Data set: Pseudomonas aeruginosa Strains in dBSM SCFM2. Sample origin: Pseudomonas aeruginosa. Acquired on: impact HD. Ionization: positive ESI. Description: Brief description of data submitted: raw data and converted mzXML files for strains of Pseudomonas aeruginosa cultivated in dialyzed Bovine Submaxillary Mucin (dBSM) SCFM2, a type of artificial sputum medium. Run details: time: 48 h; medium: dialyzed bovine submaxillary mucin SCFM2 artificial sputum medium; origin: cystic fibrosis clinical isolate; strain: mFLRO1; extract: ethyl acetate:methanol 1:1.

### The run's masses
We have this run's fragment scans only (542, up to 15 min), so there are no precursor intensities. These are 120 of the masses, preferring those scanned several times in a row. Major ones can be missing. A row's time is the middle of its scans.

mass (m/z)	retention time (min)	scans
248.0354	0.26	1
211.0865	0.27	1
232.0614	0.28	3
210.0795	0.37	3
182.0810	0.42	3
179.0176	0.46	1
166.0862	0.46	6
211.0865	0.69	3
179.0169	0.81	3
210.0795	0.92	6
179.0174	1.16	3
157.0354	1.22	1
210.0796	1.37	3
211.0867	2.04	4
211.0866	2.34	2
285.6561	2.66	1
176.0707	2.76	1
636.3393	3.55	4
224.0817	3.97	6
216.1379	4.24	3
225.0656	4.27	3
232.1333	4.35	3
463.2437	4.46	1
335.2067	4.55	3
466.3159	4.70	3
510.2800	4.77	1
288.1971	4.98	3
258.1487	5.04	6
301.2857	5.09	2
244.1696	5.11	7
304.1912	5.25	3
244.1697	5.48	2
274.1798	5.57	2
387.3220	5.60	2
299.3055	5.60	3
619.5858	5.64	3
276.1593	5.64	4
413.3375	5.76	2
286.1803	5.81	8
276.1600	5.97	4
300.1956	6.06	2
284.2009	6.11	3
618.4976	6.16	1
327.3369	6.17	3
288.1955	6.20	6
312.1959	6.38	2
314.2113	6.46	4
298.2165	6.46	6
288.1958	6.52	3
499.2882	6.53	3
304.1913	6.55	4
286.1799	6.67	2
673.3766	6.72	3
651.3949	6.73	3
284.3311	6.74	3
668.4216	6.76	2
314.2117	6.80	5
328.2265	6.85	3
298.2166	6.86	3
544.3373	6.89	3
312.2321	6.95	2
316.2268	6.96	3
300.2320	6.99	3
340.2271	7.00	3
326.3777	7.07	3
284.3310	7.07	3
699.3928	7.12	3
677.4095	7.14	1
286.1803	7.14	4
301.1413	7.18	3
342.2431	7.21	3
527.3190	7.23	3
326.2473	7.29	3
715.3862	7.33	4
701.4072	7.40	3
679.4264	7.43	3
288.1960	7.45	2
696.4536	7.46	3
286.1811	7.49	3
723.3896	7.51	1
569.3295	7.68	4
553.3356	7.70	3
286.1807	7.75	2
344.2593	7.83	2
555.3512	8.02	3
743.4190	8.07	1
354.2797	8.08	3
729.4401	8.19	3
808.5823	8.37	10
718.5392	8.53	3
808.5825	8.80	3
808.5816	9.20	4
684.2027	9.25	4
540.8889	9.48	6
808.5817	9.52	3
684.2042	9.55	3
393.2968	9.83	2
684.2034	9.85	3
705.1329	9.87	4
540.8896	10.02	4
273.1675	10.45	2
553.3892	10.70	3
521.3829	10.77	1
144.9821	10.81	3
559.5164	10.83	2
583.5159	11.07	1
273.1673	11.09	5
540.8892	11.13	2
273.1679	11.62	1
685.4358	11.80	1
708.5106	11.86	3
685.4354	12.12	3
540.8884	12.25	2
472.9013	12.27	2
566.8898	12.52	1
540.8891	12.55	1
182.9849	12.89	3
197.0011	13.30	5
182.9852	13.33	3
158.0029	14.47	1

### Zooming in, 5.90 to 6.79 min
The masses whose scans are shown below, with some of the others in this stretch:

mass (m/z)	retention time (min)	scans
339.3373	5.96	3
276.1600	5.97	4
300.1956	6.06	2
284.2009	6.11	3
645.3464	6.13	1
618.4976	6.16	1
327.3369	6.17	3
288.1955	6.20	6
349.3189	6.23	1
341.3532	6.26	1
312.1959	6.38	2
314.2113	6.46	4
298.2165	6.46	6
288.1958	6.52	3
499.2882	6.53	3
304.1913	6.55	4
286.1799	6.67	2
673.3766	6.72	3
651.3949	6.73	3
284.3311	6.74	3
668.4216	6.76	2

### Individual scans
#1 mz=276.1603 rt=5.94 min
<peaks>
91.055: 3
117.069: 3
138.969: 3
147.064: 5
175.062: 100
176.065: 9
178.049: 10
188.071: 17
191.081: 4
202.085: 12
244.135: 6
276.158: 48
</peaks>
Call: C16H22NO3+; most likely C16H21NO3 as [M+H]+. No structure assigned. Class: Quinolines and derivatives. A better scan would help confirm this.
Annotated peaks: m/z 175.062 C10H9NO2+•; m/z 178.049 C9H8NO3+; m/z 188.071 C11H10NO2+; m/z 276.158 precursor
Ranked candidates: 2-heptyl-1,3-dihydroxyquinolin-4-one, CCCCCCCc1c(O)c(=O)c2ccccc2n1O as [M+H]+ (8%); 3-hydroxy-2-(7-hydroxyheptyl)-1H-quinolin-4-one, OCCCCCCCc1nc2ccccc2c(O)c1O as [M+H]+ (in silico) (5%); 1-hydroxy-2-(7-hydroxyheptyl)quinolin-1-ium-4-ol, OCCCCCCCc1cc(O)c2ccccc2[n+]1O as [M+H]+ (3%); other (84%)

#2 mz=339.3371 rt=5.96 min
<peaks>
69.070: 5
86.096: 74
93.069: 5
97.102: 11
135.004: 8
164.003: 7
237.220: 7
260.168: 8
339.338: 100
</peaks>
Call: Ion formula probably C21H43N2O+.
Annotated peaks: m/z 69.070 C5H9+; m/z 86.096 C5H12N+; m/z 93.069 C7H9+; m/z 237.220 C16H29O+; m/z 339.338 precursor

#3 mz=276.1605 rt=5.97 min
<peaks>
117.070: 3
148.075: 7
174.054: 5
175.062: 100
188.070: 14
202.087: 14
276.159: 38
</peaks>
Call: C16H22NO3+; most likely C16H21NO3 as [M+H]+. No structure assigned.
Annotated peaks: m/z 148.075 C9H10NO+; m/z 174.054 C10H8NO2+; m/z 175.062 C10H9NO2+•; m/z 188.070 C11H10NO2+; m/z 202.087 C12H12NO2+; m/z 276.159 precursor
Ranked candidates: 2-heptyl-1,3-dihydroxyquinolin-4-one, CCCCCCCc1c(O)c(=O)c2ccccc2n1O as [M+H]+ (9%); 3-hydroxy-2-(7-hydroxyheptyl)-1H-quinolin-4-one, OCCCCCCCc1nc2ccccc2c(O)c1O as [M+H]+ (in silico) (6%); 1-hydroxy-2-(7-hydroxyheptyl)quinolin-1-ium-4-ol, OCCCCCCCc1cc(O)c2ccccc2[n+]1O as [M+H]+ (3%); CCCCCCCc1cc(=O)c2cccc(O)c2n1O as [M+H]+ (in silico) (3%); other (79%)

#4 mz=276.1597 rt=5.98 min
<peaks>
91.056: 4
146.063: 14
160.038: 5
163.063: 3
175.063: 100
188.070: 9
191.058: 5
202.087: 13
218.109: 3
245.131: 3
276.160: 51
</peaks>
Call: C16H22NO3+; most likely C16H21NO3 as [M+H]+. No structure assigned. Class: Quinolines and derivatives.
Annotated peaks: m/z 175.063 C10H9NO2+•; m/z 188.070 C11H10NO2+; m/z 202.087 C12H12NO2+; m/z 276.160 precursor
Ranked candidates: 2-heptyl-1,3-dihydroxyquinolin-4-one, CCCCCCCc1c(O)c(=O)c2ccccc2n1O as [M+H]+ (9%); 3-hydroxy-2-(7-hydroxyheptyl)-1H-quinolin-4-one, OCCCCCCCc1nc2ccccc2c(O)c1O as [M+H]+ (in silico) (6%); 1-hydroxy-2-(7-hydroxyheptyl)quinolin-1-ium-4-ol, OCCCCCCCc1cc(O)c2ccccc2[n+]1O as [M+H]+ (3%); CCCCCCCc1cc(=O)c2cccc(O)c2n1O as [M+H]+ (in silico) (3%); other (79%)

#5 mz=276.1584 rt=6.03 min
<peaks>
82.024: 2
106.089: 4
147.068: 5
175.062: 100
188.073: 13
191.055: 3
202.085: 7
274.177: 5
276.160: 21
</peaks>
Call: C16H22NO3+; most likely C16H21NO3 as [M+H]+. No structure assigned. Class: Quinolines and derivatives. A better scan would help confirm this.
Annotated peaks: m/z 175.062 C10H9NO2+•; m/z 202.085 C12H12NO2+; m/z 276.160 precursor
Ranked candidates for C16H21NO3 [M+H]+: 2-heptyl-1,3-dihydroxyquinolin-4-one, CCCCCCCc1c(O)c(=O)c2ccccc2n1O (7%); 3-hydroxy-2-(7-hydroxyheptyl)-1H-quinolin-4-one, OCCCCCCCc1nc2ccccc2c(O)c1O (in silico) (4%); other (89%)

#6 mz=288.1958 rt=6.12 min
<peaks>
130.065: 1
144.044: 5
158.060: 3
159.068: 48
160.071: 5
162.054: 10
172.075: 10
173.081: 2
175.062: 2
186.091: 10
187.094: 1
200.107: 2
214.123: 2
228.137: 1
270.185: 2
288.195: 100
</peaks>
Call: Composition C18H26NO2+; not identified further.
Annotated peaks: m/z 144.044 C9H6NO+; m/z 158.060 C10H8NO+; m/z 159.068 C10H9NO+•; m/z 162.054 C9H8NO2+; m/z 172.075 C11H10NO+; m/z 186.091 C12H12NO+; m/z 288.195 precursor

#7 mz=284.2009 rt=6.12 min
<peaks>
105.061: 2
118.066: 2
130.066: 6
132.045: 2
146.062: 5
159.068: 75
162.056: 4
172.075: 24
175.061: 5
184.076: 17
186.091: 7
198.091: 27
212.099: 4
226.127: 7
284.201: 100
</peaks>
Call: C19H26NO+; most likely C19H25NO as [M+H]+. No structure assigned. Class: Quinolines and derivatives.
Annotated peaks: m/z 159.068 C10H9NO+•; m/z 172.075 C11H10NO+; m/z 184.076 C12H10NO+; m/z 186.091 C12H12NO+; m/z 198.091 C13H12NO+; m/z 284.201 precursor
Ranked candidates for C19H25NO [M+H]+: CCCCCCCCC=Cc1cc(=O)c2ccccc2[nH]1 (in silico) (15%); 3-methyl-2-[(E)-non-1-enyl]-1H-quinolin-4-one, CCCCCCCC=Cc1[nH]c2ccccc2c(=O)c1C (3%); other (82%)

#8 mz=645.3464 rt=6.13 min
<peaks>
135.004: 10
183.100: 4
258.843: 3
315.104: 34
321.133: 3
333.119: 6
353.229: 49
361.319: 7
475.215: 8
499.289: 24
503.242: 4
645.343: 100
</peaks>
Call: C30H54NaO13+; most likely C30H54O13 as [M+Na]+. No structure assigned.
Annotated peaks: m/z 135.004 C5H4NaO3+; m/z 315.104 C12H20NaO8+; m/z 321.133 C17H21O6+; m/z 353.229 C18H34NaO5+; m/z 645.343 precursor
Ranked candidates for C30H54O13 [M+Na]+: CCCCCCCC(CC(=O)O)OC(=O)CC(CCCCC)OC1OC(C)C(O)C(O)C1OC1OC(C)C(O)C(O)C1O (25%); CCCCCCCC(CC(=O)OC(CCCCC)CC(=O)O)OC1OC(C)C(O)C(O)C1OC1OC(C)C(O)C(O)C1O (12%); other (63%)

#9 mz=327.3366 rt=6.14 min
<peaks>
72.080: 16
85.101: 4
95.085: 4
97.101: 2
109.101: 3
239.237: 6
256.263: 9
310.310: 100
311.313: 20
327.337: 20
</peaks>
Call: C20H43N2O+; most likely C20H42N2O as [M+H]+. No structure assigned. Class: Fatty Acyls.
Annotated peaks: m/z 72.080 C4H10N+; m/z 239.237 C16H31O+; m/z 256.263 C16H34NO+; m/z 310.310 C20H40NO+; m/z 327.337 precursor

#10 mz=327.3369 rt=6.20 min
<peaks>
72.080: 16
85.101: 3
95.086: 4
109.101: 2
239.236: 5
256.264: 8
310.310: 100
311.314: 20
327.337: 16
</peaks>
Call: C20H43N2O+; most likely C20H42N2O as [M+H]+. No structure assigned.
Annotated peaks: m/z 72.080 C4H10N+; m/z 239.236 C16H31O+; m/z 256.264 C16H34NO+; m/z 310.310 C20H40NO+; m/z 327.337 precursor

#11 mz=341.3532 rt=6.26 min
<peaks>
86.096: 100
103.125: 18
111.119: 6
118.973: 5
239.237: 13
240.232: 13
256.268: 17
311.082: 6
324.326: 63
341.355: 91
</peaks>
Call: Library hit: CCCCCCCCCCCCCCCC(=O)NCCCCCN; C21H44N2O; [M+H]+. Branching and double-bond position are not determined by this spectrum.
Annotated peaks: m/z 86.096 C5H12N+; m/z 239.237 C16H31O+; m/z 324.326 C21H42NO+; m/z 341.355 precursor

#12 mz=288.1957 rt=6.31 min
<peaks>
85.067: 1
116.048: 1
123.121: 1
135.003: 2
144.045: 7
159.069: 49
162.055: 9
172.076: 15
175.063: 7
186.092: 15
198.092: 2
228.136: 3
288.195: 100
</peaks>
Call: Composition C18H26NO2+; not identified further. A better scan would help confirm this.

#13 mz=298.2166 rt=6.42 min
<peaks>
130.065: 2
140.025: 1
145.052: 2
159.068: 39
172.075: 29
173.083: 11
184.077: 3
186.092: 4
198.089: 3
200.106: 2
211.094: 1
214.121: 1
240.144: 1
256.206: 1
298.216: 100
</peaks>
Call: [M+H]+ of C20H27NO; a weak lead is CCCCCCCCC=CCc1cc(=O)c2ccccc2[nH]1 or something close to it. Class: Quinolines and derivatives.
Annotated peaks: m/z 159.068 C10H9NO+•; m/z 172.075 C11H10NO+; m/z 173.083 C11H11NO+•; m/z 298.216 precursor

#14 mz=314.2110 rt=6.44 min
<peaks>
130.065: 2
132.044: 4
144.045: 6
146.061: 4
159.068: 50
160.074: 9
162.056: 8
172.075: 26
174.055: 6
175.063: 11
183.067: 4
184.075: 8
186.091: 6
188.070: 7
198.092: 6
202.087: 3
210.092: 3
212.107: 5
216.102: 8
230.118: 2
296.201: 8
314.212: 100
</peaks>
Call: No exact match. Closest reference: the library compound, CCCCCC=CCc1c(C)c(O)c2ccccc2[n+]1[O-] ([M+H]+ 286.1802), shifted by +28.0313 (+C2H4). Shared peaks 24, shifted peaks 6. Ion C20H28NO2+, neutral C20H27NO2. The scaffold is a hypothesis.
Annotated peaks: m/z 130.065 C9H8N+; m/z 132.044 C8H6NO+; m/z 144.045 C9H6NO+; m/z 146.061 C9H8NO+; m/z 159.068 C10H9NO+•; m/z 162.056 C9H8NO2+; m/z 172.075 C11H10NO+; m/z 174.055 C10H8NO2+; m/z 175.063 C10H9NO2+•; m/z 184.075 C12H10NO+; m/z 186.091 C12H12NO+; m/z 188.070 C11H10NO2+; m/z 198.092 C13H12NO+; m/z 202.087 C12H12NO2+; m/z 212.107 C14H14NO+; m/z 216.102 C13H14NO2+; m/z 230.118 C14H16NO2+; m/z 296.201 C20H26NO+; m/z 314.212 precursor

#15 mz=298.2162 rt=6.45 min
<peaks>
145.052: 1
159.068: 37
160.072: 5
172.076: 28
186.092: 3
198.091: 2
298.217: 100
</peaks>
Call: [M+H]+ of C20H27NO; a weak lead is CCCCCCCCC=CCc1cc(=O)c2ccccc2[nH]1 or something close to it. Class: Quinolines and derivatives.
Annotated peaks: m/z 159.068 C10H9NO+•; m/z 172.076 C11H10NO+; m/z 186.092 C12H12NO+; m/z 198.091 C13H12NO+; m/z 298.217 precursor

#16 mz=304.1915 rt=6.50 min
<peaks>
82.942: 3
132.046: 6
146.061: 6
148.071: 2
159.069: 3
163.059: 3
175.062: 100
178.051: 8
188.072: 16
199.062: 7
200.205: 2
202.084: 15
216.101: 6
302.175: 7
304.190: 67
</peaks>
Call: Ranked ion formulas (unconfirmed): C18H26NO3+, score 0.18.

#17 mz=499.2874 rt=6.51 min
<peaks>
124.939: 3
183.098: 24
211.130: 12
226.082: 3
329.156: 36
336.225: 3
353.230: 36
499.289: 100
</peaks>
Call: [M+Na]+ of C24H44O9; a weak lead is CCCCCCCC(CC(=O)O)OC(=O)CC(CCCCC)OC1OC(C)C(O)C(O)C1O or something close to it. Class: Fatty Acyls.
Annotated peaks: m/z 183.098 C8H16NaO3+; m/z 211.130 C10H20NaO3+; m/z 329.156 C14H26NaO7+; m/z 353.230 C18H34NaO5+; m/z 499.289 precursor
Ranked candidates for C24H44O9 [M+Na]+: CCCCCCCC(CC(=O)O)OC(=O)CC(CCCCC)OC1OC(C)C(O)C(O)C1O (14%); CCCCCCCC(CC(=O)OC(CCCCC)CC(=O)O)OC1OC(C)C(O)C(O)C1O (in silico) (5%); other (81%)

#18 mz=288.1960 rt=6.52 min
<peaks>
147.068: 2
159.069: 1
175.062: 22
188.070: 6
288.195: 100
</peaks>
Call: Composition C18H26NO2+; not identified further. Class: Quinolines and derivatives.
Annotated peaks: m/z 175.062 C10H9NO2+•; m/z 188.070 C11H10NO2+; m/z 288.195 precursor

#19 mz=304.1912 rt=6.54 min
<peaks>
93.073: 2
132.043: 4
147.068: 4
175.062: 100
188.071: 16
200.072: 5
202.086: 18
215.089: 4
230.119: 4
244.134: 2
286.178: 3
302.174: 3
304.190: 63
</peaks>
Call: Composition C18H26NO3+; not identified further. Class: Quinolines and derivatives.
Annotated peaks: m/z 132.043 C8H6NO+; m/z 175.062 C10H9NO2+•; m/z 188.071 C11H10NO2+; m/z 202.086 C12H12NO2+; m/z 304.190 precursor

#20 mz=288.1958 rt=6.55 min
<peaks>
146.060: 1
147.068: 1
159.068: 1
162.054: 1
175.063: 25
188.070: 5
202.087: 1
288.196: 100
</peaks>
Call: Composition C18H26NO2+; not identified further. Class: Quinolines and derivatives.
Annotated peaks: m/z 175.063 C10H9NO2+•; m/z 188.070 C11H10NO2+; m/z 288.196 precursor

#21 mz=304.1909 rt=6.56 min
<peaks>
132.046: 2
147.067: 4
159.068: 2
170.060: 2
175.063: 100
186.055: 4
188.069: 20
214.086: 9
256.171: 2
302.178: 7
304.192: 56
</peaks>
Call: Composition C18H26NO3+; not identified further. Class: Quinolines and derivatives.
Annotated peaks: m/z 175.063 C10H9NO2+•; m/z 188.069 C11H10NO2+; m/z 304.192 precursor

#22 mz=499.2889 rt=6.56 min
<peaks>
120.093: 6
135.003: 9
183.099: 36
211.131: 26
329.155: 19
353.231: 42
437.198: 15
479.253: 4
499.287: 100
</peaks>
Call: [M+Na]+ of C24H44O9; a weak lead is CCCCCCCC(CC(=O)O)OC(=O)CC(CCCCC)OC1OC(C)C(O)C(O)C1O or something close to it. Class: Fatty Acyls.
Annotated peaks: m/z 120.093 C9H12+•; m/z 183.099 C8H16NaO3+; m/z 329.155 C14H26NaO7+; m/z 353.231 C20H33O5+; m/z 499.287 precursor
Ranked candidates for C24H44O9 [M+Na]+: CCCCCCCC(CC(=O)O)OC(=O)CC(CCCCC)OC1OC(C)C(O)C(O)C1O (14%); CCCCCCCC(CC(=O)OC(CCCCC)CC(=O)O)OC1OC(C)C(O)C(O)C1O (in silico) (5%); other (81%)

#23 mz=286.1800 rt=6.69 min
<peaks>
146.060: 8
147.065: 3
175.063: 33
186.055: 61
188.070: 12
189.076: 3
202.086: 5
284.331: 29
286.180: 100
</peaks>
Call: C18H24NO2+; most likely C18H23NO2 as [M+H]+. No structure assigned.
Annotated peaks: m/z 146.060 C9H8NO+; m/z 175.063 C10H9NO2+•; m/z 186.055 C11H8NO2+; m/z 188.070 C11H10NO2+; m/z 202.086 C12H12NO2+; m/z 286.180 precursor

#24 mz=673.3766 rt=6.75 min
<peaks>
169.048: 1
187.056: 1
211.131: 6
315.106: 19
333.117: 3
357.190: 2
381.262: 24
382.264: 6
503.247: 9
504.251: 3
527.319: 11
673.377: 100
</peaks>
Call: [M+Na]+ of C32H58O13; a weak lead is Rha-Rha-C10-C10, CCCCCCCC(CC(=O)O)OC(=O)CC(CCCCCCC)OC1OC(C)C(O)C(O)C1OC1OC(C)C(O)C(O)C1O or something close to it. Class: Fatty Acyls.
Annotated peaks: m/z 169.048 C6H10NaO4+; m/z 211.131 C10H20NaO3+; m/z 315.106 C12H20NaO8+; m/z 333.117 C14H21O9+; m/z 357.190 C18H29O7+; m/z 527.319 C26H48NaO9+; m/z 673.377 precursor

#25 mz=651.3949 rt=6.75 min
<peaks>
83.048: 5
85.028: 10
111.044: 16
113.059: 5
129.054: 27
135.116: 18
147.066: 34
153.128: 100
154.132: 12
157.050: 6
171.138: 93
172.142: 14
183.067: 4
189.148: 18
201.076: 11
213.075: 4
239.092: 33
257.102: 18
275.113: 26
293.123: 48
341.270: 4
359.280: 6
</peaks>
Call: Appears at about the same time as scan 24, and together they fit one molecule, C32H58O13, as [M+Na]+ there and [M+H]+ here. So this ion is probably C32H59O13+.
Annotated peaks: m/z 83.048 C5H7O+; m/z 85.028 C4H5O2+; m/z 111.044 C6H7O2+; m/z 113.059 C6H9O2+; m/z 129.054 C6H9O3+; m/z 135.116 C10H15+; m/z 147.066 C6H11O4+; m/z 153.128 C10H17O+; m/z 157.050 C7H9O4+; m/z 171.138 C10H19O2+; m/z 189.148 C10H21O3+; m/z 201.076 C9H13O5+; m/z 213.075 C10H13O5+; m/z 239.092 C12H15O5+; m/z 257.102 C12H17O6+; m/z 275.113 C12H19O7+; m/z 293.123 C12H21O8+
Ranked candidates for C32H58O13 [M+H]+: Rha-Rha-C10-C10, CCCCCCCC(CC(=O)O)OC(=O)CC(CCCCCCC)OC1OC(C)C(O)C(O)C1OC1OC(C)C(O)C(O)C1O (49%); CCCCCCCC(CC(=O)O)OC(=O)CC(CCCCCCC)OC1OC(C)C(O)C(OC2OC(C)C(O)C(O)C2O)C1O (8%); other (43%)

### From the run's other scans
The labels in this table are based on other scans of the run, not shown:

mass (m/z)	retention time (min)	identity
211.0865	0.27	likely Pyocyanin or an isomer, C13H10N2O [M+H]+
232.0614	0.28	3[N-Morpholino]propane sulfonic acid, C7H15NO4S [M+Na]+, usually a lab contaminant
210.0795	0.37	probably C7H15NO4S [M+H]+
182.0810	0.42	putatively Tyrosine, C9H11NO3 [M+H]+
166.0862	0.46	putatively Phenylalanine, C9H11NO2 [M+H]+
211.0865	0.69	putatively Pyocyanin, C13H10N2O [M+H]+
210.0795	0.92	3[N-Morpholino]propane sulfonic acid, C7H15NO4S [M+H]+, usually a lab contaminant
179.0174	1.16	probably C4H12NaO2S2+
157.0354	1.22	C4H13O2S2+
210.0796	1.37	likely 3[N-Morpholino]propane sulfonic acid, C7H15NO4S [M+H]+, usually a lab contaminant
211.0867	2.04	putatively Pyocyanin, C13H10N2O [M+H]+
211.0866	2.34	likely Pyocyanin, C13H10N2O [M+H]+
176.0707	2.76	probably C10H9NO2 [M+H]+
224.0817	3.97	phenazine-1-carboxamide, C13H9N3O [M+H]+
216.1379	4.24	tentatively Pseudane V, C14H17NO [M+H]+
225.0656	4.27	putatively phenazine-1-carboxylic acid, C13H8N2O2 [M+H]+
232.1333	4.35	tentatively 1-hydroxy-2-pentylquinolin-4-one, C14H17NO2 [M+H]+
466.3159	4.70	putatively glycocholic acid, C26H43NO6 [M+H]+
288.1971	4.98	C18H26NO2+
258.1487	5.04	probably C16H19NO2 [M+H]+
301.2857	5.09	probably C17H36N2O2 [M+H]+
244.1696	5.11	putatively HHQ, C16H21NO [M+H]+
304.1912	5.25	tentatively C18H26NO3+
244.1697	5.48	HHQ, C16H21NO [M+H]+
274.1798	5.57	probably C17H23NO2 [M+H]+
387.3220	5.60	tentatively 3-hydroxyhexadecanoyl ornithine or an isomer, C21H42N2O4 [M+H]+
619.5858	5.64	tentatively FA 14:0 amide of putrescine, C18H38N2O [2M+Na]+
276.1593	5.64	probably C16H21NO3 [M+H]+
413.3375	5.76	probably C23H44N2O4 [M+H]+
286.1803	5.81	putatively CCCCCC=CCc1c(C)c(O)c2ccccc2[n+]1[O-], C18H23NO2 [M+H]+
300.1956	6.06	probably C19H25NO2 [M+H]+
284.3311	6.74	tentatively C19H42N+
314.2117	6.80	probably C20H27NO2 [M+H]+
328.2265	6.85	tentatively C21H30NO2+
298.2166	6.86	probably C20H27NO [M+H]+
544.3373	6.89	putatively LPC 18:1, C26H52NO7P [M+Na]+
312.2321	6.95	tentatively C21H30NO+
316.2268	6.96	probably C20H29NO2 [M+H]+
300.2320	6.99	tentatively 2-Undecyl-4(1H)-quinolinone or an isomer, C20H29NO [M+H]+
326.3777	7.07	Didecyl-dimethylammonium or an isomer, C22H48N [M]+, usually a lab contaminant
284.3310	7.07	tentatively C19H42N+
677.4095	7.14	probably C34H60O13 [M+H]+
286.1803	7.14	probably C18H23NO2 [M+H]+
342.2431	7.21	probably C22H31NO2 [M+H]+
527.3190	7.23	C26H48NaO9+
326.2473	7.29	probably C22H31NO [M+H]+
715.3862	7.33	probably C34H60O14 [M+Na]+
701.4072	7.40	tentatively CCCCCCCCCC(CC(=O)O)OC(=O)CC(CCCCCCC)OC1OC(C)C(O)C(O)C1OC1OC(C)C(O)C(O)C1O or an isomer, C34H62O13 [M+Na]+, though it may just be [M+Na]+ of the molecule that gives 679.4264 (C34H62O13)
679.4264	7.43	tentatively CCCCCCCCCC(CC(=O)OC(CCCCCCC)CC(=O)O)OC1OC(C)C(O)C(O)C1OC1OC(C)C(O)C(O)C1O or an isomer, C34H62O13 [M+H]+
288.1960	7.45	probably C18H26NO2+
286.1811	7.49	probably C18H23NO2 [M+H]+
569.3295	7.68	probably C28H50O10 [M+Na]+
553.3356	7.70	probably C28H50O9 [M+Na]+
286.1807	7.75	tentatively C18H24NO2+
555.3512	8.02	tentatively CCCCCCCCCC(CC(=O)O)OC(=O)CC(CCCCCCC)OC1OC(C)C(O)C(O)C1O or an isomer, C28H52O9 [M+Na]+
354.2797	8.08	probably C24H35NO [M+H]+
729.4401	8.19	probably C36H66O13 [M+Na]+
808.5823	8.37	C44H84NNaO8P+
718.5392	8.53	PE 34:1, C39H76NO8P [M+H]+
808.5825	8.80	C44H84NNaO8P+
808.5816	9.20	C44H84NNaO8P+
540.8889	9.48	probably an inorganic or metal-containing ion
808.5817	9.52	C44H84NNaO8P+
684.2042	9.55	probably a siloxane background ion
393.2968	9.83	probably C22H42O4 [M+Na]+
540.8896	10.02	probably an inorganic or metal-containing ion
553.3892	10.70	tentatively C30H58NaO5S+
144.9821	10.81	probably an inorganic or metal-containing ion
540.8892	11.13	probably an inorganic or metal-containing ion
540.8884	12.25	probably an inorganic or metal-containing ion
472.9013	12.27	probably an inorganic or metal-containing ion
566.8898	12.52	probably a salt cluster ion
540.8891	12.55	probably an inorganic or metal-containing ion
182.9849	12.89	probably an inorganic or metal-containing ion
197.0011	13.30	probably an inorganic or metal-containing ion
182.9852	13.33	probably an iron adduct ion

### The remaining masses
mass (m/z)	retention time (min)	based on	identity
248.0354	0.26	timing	probably [M+K]+ of the molecule that gives 232.0614 (3[N-Morpholino]propane sulfonic acid), usually a lab contaminant
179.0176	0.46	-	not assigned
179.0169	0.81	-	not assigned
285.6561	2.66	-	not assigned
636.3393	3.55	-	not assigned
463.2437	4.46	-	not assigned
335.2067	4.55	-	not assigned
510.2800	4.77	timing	probably [M+2Na-H]+ of the molecule that gives 466.3159 (putatively glycocholic acid)
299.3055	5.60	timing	probably [M+H]+ of the molecule that gives 619.5858 (tentatively FA 14:0 amide of putrescine)
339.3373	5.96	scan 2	tentatively C21H43N2O+
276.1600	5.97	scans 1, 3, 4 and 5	probably C16H21NO3 [M+H]+
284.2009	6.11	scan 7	probably C19H25NO [M+H]+
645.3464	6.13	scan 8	probably C30H54O13 [M+Na]+
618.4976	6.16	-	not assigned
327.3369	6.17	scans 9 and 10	probably C20H42N2O [M+H]+
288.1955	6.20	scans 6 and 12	C18H26NO2+
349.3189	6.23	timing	probably [M+Na]+ of the molecule that gives 327.3369 (C20H42N2O)
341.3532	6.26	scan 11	putatively CCCCCCCCCCCCCCCC(=O)NCCCCCN or an isomer, C21H44N2O [M+H]+
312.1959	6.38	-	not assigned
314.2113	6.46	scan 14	probably C20H27NO2 [M+H]+
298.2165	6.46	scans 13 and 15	tentatively CCCCCCCCC=CCc1cc(=O)c2ccccc2[nH]1 or an isomer, C20H27NO [M+H]+
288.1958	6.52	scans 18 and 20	C18H26NO2+
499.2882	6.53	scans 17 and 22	tentatively CCCCCCCC(CC(=O)O)OC(=O)CC(CCCCC)OC1OC(C)C(O)C(O)C1O or an isomer, C24H44O9 [M+Na]+
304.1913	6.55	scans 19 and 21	C18H26NO3+
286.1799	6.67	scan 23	probably C18H23NO2 [M+H]+
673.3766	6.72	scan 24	tentatively Rha-Rha-C10-C10 or an isomer, C32H58O13 [M+Na]+
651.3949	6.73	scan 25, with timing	probably [M+H]+ of the molecule that gives 673.3766 (tentatively Rha-Rha-C10-C10 or an isomer)
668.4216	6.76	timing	probably [M+NH4]+ of the molecule that gives 673.3766 (tentatively Rha-Rha-C10-C10 or an isomer)
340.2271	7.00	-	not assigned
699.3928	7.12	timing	probably [M+Na]+ of the molecule that gives 677.4095 (C34H60O13)
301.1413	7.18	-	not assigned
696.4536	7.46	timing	probably [M+NH4]+ of the molecule that gives 679.4264 (C34H62O13)
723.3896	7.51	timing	probably [M+2Na-H]+ of the molecule that gives 679.4264 (C34H62O13)
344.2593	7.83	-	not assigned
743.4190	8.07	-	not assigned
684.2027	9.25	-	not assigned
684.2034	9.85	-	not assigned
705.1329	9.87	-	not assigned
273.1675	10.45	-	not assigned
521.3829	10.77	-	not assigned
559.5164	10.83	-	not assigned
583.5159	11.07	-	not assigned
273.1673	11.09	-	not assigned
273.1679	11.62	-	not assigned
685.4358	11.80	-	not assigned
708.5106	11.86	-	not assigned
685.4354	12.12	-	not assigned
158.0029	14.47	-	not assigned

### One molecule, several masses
- At 0.28 min, 2 masses probably come from one molecule, 3[N-Morpholino]propane sulfonic acid (C7H15NO4S), usually a lab contaminant: 232.0614 [M+Na]+ and 248.0354 [M+K]+.
- At 4.70 min, 2 masses probably come from one molecule, putatively glycocholic acid (C26H43NO6): 466.3159 [M+H]+ and 510.2800 [M+2Na-H]+.
- At 5.64 min, 2 masses probably come from one molecule, tentatively FA 14:0 amide of putrescine (C18H38N2O): 619.5858 [2M+Na]+ and 299.3055 [M+H]+.
- At 6.17 min, 2 masses probably come from one molecule, C20H42N2O: 327.3369 [M+H]+ and 349.3189 [M+Na]+.
- At 6.72 min, 3 masses probably come from one molecule, tentatively Rha-Rha-C10-C10 or an isomer (C32H58O13): 673.3766 [M+Na]+, 651.3949 [M+H]+ and 668.4216 [M+NH4]+.
- At 7.14 min, 2 masses probably come from one molecule, C34H60O13: 677.4095 [M+H]+ and 699.3928 [M+Na]+.
- At 7.43 min, 3 masses probably come from one molecule, tentatively CCCCCCCCCC(CC(=O)OC(CCCCCCC)CC(=O)O)OC1OC(C)C(O)C(O)C1OC1OC(C)C(O)C(O)C1O or an isomer (C34H62O13): 679.4264 [M+H]+, 696.4536 [M+NH4]+ and 723.3896 [M+2Na-H]+.